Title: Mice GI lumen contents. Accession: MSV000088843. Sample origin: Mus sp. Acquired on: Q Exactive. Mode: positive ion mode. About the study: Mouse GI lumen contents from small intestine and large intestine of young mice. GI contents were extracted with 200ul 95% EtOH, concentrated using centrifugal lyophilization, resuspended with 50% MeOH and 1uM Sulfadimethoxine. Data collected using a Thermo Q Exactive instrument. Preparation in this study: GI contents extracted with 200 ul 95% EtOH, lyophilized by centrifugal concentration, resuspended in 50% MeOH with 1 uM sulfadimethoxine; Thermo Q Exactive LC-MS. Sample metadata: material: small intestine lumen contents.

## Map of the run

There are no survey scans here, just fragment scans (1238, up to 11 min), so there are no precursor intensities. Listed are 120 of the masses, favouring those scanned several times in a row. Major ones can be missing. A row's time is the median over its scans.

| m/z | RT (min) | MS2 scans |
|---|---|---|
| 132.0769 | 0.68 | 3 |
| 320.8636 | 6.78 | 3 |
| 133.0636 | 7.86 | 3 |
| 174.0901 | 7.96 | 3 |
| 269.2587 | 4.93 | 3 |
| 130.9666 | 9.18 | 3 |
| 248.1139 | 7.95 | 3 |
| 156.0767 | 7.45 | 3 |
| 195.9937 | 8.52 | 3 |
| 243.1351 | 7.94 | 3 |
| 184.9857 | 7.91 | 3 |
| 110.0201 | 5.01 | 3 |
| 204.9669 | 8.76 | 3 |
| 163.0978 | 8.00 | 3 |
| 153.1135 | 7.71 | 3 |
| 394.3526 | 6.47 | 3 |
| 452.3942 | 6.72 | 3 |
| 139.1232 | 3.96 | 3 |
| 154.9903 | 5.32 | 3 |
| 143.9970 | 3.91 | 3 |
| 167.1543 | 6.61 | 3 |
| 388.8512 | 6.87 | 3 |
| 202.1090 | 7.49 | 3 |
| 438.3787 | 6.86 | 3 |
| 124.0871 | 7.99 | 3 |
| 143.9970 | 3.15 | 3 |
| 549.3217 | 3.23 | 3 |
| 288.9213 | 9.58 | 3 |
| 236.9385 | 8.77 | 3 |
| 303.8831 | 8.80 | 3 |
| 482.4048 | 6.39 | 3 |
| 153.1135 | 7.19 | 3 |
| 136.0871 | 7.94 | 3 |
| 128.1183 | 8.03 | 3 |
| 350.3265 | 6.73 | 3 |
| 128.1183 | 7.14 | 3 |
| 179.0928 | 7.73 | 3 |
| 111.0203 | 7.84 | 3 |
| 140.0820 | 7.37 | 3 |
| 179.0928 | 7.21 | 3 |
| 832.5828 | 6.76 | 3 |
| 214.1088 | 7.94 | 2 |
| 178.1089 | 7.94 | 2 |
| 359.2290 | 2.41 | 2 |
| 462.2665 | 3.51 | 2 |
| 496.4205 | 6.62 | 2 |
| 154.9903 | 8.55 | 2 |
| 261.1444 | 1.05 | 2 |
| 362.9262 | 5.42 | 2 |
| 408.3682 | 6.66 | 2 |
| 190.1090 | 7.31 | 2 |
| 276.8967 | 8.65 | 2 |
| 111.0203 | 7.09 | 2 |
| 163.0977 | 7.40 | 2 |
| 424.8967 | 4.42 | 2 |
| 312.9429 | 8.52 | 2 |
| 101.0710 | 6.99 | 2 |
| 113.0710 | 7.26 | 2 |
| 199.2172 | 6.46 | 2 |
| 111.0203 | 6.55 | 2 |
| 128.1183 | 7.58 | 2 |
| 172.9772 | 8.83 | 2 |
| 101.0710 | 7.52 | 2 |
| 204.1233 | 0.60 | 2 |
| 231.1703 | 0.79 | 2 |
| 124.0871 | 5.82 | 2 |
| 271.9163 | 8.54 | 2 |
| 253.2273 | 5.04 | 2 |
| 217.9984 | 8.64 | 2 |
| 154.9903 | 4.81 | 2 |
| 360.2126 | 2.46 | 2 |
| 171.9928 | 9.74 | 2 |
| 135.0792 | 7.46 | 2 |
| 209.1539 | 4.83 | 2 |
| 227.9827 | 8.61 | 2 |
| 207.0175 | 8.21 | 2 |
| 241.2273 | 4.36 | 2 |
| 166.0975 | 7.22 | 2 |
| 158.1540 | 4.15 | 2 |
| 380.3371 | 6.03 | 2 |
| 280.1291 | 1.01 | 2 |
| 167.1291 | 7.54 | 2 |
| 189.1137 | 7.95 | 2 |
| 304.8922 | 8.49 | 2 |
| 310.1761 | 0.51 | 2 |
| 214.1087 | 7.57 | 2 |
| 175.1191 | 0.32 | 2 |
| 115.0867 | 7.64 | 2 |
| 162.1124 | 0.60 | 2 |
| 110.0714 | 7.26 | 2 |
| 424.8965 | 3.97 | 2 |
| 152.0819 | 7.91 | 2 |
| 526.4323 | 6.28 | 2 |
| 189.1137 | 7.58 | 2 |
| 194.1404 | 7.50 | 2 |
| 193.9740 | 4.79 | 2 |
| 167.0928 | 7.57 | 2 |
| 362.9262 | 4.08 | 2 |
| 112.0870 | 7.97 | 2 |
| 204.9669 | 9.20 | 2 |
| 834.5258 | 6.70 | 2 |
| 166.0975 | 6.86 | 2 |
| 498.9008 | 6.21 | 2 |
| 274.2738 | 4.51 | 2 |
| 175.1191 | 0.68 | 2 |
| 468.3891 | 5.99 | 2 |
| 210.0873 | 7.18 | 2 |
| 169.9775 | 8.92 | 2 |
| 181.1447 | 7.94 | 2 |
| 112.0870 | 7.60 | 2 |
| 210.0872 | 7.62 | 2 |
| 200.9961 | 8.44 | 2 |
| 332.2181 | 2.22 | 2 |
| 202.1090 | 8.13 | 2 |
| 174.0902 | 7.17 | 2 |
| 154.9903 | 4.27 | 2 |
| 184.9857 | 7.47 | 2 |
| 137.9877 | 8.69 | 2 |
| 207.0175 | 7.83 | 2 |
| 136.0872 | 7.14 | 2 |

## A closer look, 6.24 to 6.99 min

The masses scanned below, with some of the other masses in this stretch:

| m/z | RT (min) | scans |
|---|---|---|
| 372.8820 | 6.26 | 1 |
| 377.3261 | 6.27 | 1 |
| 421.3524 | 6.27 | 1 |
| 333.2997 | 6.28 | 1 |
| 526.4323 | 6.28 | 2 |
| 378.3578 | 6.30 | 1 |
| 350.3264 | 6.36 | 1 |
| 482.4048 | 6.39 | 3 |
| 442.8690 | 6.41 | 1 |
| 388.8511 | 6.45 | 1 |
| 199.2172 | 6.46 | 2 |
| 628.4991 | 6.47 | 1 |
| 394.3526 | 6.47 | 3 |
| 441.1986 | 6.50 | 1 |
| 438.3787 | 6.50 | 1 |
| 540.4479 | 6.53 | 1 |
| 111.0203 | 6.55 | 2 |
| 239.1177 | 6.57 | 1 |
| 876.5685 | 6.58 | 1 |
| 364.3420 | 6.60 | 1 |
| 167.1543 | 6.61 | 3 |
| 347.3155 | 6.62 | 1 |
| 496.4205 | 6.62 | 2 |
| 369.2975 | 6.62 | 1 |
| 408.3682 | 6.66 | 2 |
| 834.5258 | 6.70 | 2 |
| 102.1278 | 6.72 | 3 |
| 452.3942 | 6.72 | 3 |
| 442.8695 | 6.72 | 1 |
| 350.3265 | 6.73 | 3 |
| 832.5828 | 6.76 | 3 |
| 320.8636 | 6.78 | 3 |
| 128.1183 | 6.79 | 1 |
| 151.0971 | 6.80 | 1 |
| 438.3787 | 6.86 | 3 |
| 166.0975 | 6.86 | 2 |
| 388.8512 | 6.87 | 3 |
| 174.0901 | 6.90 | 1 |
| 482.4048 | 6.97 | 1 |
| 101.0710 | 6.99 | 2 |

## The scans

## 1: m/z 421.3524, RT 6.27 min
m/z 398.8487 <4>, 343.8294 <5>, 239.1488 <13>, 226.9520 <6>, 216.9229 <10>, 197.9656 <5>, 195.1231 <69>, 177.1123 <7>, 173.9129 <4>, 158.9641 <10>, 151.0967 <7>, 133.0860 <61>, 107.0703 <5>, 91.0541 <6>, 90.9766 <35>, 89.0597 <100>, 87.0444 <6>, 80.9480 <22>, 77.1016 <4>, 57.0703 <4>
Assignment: Likely formula C23H48O6 ([M+H]+, ion C23H49O6+). (p = 0.95). Class: Organooxygen compounds.
Annotated peaks:
  57.0703 C4H9+
  87.0444 C4H7O2+
  91.0541 C7H7+
  107.0703 C4H11O3+
  151.0967 C6H15O4+
  195.1231 C8H19O5+
  239.1488 C10H23O6+
Candidates for C23H48O6 [M+H]+, with the chance of each:
  2-[2-[2-[2-(2-tridecoxyethoxy)ethoxy]ethoxy]ethoxy]ethanol, CCCCCCCCCCCCCOCCOCCOCCOCCOCCO: 30%
  not listed: 70%

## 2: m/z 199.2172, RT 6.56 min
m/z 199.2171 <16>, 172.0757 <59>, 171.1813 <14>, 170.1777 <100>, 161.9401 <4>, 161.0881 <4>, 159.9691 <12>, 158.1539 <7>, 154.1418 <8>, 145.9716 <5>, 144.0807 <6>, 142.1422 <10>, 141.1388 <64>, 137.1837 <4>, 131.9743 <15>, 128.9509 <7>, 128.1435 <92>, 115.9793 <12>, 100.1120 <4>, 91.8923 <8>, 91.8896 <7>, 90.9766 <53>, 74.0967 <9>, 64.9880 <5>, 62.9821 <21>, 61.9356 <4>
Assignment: Ranked ion formulas (unconfirmed): C12H27N2+ 0.13. Fragments with one fitting formula: 141.1388 C8H17N2+, 128.1435 C8H18N+, 74.0967 C4H12N+.

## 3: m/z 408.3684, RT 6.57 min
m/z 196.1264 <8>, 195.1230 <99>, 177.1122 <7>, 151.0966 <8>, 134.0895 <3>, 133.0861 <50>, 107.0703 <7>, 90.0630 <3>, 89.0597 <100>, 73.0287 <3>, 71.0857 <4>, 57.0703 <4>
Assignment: [M+NH4]+ of C22H46O5; a weak lead is 2-[2-[2-(2-tetradecoxyethoxy)ethoxy]ethoxy]ethanol, CCCCCCCCCCCCCCOCCOCCOCCOCCO or something close to it. (p = 0.64). Class: Organooxygen compounds.
Annotated peaks:
  107.0703 C4H11O3+
  151.0966 C6H15O4+
  195.1230 C8H19O5+

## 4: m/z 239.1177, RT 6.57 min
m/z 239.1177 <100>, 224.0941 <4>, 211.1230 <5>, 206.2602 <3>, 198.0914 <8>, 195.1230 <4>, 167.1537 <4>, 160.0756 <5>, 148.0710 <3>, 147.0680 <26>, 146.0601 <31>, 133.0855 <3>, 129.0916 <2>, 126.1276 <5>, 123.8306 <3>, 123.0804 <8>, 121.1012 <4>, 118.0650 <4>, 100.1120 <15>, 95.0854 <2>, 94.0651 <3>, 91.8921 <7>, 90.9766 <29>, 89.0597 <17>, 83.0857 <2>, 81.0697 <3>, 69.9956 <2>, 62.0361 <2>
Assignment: Likely formula C15H14N2O ([M+H]+, ion C15H15N2O+). A better scan would help confirm this. (p = 0.86).
Annotated peaks:
  81.0697 C6H9+
  94.0651 C6H8N+
  95.0854 C7H11+
  118.0650 C8H8N+
  123.0804 C8H11O+
  146.0601 C9H8NO+
  147.0680 C9H9NO+•
  160.0756 C10H10NO+
  198.0914 C13H12NO+
  211.1230 C14H15N2+
  224.0941 C14H12N2O+•
  239.1177 C15H15N2O+ (precursor)
Candidates for C15H14N2O [M+H]+, with the chance of each:
  1-methyl-3-(pyridin-4-ylmethyl)-3H-indol-2-one, CN1C(=O)C(Cc2ccncc2)c2ccccc21: 9%
  1-methyl-3-(pyridin-3-ylmethyl)-3H-indol-2-one, CN1C(=O)C(Cc2cccnc2)c2ccccc21: 3%
  not listed: 88%

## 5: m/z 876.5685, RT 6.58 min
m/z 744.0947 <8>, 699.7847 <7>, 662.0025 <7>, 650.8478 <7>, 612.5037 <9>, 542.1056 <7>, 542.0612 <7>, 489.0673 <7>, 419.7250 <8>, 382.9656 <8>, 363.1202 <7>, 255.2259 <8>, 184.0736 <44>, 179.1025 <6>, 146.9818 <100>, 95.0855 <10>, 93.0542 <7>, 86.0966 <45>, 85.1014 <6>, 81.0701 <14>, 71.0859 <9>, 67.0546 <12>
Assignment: Fragments with one fitting formula: 95.0855 C7H11+, 93.0542 C3H9O3+, 86.0966 C5H12N+, 85.1014 C6H13+, 81.0701 C6H9+, 71.0859 C5H11+, 67.0546 C5H7+.

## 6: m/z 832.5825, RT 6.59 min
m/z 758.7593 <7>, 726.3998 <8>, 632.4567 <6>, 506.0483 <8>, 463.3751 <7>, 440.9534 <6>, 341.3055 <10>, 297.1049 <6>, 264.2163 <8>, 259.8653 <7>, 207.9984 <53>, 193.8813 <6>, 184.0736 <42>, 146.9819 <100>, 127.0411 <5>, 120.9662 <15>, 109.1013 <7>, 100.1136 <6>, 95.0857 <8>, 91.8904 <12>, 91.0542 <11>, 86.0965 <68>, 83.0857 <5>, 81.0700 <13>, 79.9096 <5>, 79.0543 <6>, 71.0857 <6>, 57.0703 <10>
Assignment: The ion is C48H83NO8P+. A better scan would help confirm this.

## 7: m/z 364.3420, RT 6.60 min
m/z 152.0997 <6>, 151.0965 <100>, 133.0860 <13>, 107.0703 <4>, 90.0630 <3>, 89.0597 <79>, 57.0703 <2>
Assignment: [M+NH4]+ of C20H42O4; a weak lead is 2-[2-(2-tetradecoxyethoxy)ethoxy]ethanol, CCCCCCCCCCCCCCOCCOCCOCCO or something close to it. (p = 0.59). Class: Organooxygen compounds.
Annotated peaks:
  151.0965 C6H15O4+

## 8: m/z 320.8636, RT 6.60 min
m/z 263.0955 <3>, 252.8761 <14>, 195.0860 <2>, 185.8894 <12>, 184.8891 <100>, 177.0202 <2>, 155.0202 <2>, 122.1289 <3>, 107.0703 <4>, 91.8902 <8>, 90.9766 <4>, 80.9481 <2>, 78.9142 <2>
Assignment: Likely inorganic or metal-containing ion. (p = 0.80)

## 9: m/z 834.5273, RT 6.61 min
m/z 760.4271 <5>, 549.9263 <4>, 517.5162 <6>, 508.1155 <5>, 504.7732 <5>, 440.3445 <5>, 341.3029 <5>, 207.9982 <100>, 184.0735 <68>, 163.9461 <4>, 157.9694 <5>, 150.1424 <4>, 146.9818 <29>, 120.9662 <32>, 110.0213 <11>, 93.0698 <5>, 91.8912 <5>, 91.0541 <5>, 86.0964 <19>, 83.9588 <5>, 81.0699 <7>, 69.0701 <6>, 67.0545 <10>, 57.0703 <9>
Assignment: Likely formula C44H78NO10P ([M+Na]+, ion C44H78NNaO10P+). (p = 0.80). Class: Glycerophospholipids.
Annotated peaks:
  57.0703 C4H9+
  67.0545 C5H7+
  69.0701 C5H9+
  81.0699 C6H9+
  86.0964 C5H12N+
  91.0541 C7H7+
  93.0698 C7H9+
  110.0213 C3H5NNaO2+
  146.9818 C2H5NaO4P+
  157.9694 C2HNNaO6+
  207.9982 C3H8NNaO6P+

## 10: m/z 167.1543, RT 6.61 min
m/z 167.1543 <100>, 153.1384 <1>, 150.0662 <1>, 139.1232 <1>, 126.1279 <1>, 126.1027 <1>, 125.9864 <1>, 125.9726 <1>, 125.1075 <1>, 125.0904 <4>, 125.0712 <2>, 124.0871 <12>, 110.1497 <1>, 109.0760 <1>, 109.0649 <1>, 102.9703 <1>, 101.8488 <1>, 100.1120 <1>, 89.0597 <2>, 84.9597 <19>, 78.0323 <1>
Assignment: Best ion formula, uncertain: C10H19N2+. This spectrum alone may not be enough to confirm it.

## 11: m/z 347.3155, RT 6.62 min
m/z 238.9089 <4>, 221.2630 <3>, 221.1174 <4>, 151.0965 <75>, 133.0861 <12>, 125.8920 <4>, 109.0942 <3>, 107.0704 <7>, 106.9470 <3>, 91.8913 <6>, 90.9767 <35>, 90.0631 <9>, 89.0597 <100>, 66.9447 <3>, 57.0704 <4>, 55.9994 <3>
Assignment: Appears at about the same time as scan 7, and the two masses fit one molecule, C20H42O4, as [M+NH4]+ there and [M+H]+ here. Likely 2-[2-(2-tetradecoxyethoxy)ethoxy]ethanol, CCCCCCCCCCCCCCOCCOCCOCCO or a close isomer (C20H42O4, [M+H]+). (p = 0.73). Class: Organooxygen compounds.
Annotated peaks:
  107.0704 C4H11O3+
  151.0965 C6H15O4+

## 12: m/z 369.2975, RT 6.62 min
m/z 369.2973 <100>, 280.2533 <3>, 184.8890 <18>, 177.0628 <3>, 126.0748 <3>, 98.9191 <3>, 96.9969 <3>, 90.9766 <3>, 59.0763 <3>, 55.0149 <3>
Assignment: Comes out with scan 11, and the two masses fit one molecule, C20H42O4, as [M+H]+ there and [M+Na]+ here. That would make the ion C20H42NaO4+.

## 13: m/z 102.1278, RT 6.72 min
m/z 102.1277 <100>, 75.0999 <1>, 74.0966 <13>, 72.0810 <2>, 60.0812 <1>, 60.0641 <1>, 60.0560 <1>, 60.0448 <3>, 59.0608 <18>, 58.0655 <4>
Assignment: The ion is C6H16N+.

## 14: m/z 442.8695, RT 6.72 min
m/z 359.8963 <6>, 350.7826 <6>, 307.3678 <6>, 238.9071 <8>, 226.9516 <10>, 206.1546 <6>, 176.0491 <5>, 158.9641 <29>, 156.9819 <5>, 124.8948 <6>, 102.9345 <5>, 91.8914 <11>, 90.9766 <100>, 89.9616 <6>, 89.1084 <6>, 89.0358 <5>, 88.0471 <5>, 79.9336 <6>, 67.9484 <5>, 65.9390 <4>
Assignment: Likely inorganic or metal-containing ion. (p = 0.80)

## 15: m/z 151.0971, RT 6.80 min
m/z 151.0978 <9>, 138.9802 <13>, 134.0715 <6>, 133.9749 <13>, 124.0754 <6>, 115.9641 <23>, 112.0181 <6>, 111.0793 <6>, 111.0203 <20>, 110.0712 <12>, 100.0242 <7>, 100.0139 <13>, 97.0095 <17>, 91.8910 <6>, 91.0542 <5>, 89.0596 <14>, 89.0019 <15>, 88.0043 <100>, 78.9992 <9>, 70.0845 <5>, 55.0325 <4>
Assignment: The ion is C6H15O4+. Some main peaks are unassigned, so the spectrum may be mixed.

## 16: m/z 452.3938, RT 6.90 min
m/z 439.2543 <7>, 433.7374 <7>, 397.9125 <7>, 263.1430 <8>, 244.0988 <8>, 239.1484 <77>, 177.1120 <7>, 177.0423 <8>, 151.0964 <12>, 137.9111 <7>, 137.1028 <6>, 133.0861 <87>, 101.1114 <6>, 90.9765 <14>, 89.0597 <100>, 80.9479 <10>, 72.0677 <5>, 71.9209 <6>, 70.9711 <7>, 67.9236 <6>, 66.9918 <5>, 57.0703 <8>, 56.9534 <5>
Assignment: Likely CCCCCCCCCCCCCCOCCOCCOCCOCCOCCO or a close isomer (C24H50O6, [M+NH4]+). (p = 0.72). Class: Organooxygen compounds.
Annotated peaks:
  57.0703 C4H9+
  151.0964 C6H15O4+
  239.1484 C10H23O6+

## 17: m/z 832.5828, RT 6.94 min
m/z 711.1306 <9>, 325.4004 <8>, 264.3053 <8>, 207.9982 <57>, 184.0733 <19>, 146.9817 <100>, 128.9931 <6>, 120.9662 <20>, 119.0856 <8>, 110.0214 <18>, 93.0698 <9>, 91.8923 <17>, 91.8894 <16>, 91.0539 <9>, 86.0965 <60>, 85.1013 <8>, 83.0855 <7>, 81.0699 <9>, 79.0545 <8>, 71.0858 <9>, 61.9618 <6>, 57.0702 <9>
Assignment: A weak lead: PC 38:4, C46H84NO8P, [M+Na]+. (p = 0.61).
Annotated peaks:
  57.0702 C4H9+
  71.0858 C5H11+
  79.0545 C6H7+
  81.0699 C6H9+
  83.0855 C6H11+
  85.1013 C6H13+
  86.0965 C5H12N+
  91.0539 C7H7+
  93.0698 C7H9+
  110.0214 C3H5NNaO2+
  119.0856 C9H11+
  146.9817 C2H5NaO4P+
  207.9982 C3H8NNaO6P+

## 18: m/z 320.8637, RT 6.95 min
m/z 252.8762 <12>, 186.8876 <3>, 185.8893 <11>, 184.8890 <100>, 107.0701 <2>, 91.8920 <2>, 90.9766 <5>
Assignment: Likely inorganic or metal-containing ion. (p = 0.80)

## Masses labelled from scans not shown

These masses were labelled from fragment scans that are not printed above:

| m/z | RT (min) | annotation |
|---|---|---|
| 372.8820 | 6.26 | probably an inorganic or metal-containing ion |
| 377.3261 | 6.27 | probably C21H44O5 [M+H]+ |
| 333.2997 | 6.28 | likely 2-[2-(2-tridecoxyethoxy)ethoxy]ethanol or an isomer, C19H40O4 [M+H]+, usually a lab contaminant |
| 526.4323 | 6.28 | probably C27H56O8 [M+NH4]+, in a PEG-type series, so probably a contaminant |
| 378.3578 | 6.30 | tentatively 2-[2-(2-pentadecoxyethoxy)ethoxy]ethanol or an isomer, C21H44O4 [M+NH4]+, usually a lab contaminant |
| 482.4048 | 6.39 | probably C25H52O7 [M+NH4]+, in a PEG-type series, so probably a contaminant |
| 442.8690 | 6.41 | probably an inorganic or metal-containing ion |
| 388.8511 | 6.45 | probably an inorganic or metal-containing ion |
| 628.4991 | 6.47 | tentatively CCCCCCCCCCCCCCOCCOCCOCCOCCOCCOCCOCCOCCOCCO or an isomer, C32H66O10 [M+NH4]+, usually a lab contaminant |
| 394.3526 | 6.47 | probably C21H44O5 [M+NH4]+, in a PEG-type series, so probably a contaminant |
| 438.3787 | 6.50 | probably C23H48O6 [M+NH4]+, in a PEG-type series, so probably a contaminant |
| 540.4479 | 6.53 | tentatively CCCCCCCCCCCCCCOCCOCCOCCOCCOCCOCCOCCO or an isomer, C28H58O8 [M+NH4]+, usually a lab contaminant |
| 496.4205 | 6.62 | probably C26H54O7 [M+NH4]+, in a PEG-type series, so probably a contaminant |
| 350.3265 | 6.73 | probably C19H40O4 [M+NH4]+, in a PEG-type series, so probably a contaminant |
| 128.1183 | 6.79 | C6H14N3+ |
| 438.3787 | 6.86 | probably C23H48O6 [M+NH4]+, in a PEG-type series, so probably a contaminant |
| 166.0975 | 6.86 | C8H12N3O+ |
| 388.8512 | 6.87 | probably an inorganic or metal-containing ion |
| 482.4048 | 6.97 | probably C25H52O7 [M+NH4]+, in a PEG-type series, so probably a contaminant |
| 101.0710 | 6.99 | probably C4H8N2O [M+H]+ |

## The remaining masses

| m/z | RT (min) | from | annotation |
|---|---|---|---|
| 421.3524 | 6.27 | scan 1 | probably C23H48O6 [M+H]+ |
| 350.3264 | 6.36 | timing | probably [M+NH4]+ of the molecule that gives 333.2997 (likely 2-[2-(2-tridecoxyethoxy)ethoxy]ethanol or an isomer), usually a lab contaminant |
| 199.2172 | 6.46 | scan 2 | unlabelled |
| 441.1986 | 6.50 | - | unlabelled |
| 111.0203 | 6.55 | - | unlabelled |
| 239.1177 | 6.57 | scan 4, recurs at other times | probably C15H14N2O [M+H]+ (perhaps background, or a peak's tail) |
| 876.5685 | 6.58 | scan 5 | unlabelled |
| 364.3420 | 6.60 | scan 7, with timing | probably [M+NH4]+ of the molecule that gives 347.3155 (likely 2-[2-(2-tetradecoxyethoxy)ethoxy]ethanol or an isomer), usually a lab contaminant |
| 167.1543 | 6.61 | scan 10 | tentatively C10H19N2+ |
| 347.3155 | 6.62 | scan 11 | likely 2-[2-(2-tetradecoxyethoxy)ethoxy]ethanol or an isomer, C20H42O4 [M+H]+, usually a lab contaminant |
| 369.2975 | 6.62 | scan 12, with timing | probably [M+Na]+ of the molecule that gives 347.3155 (likely 2-[2-(2-tetradecoxyethoxy)ethoxy]ethanol or an isomer), usually a lab contaminant |
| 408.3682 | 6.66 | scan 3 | tentatively 2-[2-[2-(2-tetradecoxyethoxy)ethoxy]ethoxy]ethanol or an isomer, C22H46O5 [M+NH4]+, usually a lab contaminant |
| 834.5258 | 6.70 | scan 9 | probably C44H78NO10P [M+Na]+ |
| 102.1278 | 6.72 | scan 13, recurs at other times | probably C6H16N+ (perhaps background, or a peak's tail) |
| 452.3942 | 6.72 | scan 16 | likely CCCCCCCCCCCCCCOCCOCCOCCOCCOCCO or an isomer, C24H50O6 [M+NH4]+, usually a lab contaminant |
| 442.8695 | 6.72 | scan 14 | probably an inorganic or metal-containing ion |
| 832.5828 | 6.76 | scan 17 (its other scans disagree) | tentatively PC 38:4, C46H84NO8P [M+Na]+ |
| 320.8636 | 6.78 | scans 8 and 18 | probably an inorganic or metal-containing ion |
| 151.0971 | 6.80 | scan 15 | probably C6H15O4+ (the spectrum may be mixed) |
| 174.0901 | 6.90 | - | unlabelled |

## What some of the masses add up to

- At 6.28 min, 2 masses probably come from one molecule, likely 2-[2-(2-tridecoxyethoxy)ethoxy]ethanol or an isomer (C19H40O4), usually a lab contaminant: 333.2997 [M+H]+ and 350.3264 [M+NH4]+.
- At 6.62 min, 3 masses probably come from one molecule, likely 2-[2-(2-tetradecoxyethoxy)ethoxy]ethanol or an isomer (C20H42O4), usually a lab contaminant: 347.3155 [M+H]+, 369.2975 [M+Na]+ and 364.3420 [M+NH4]+.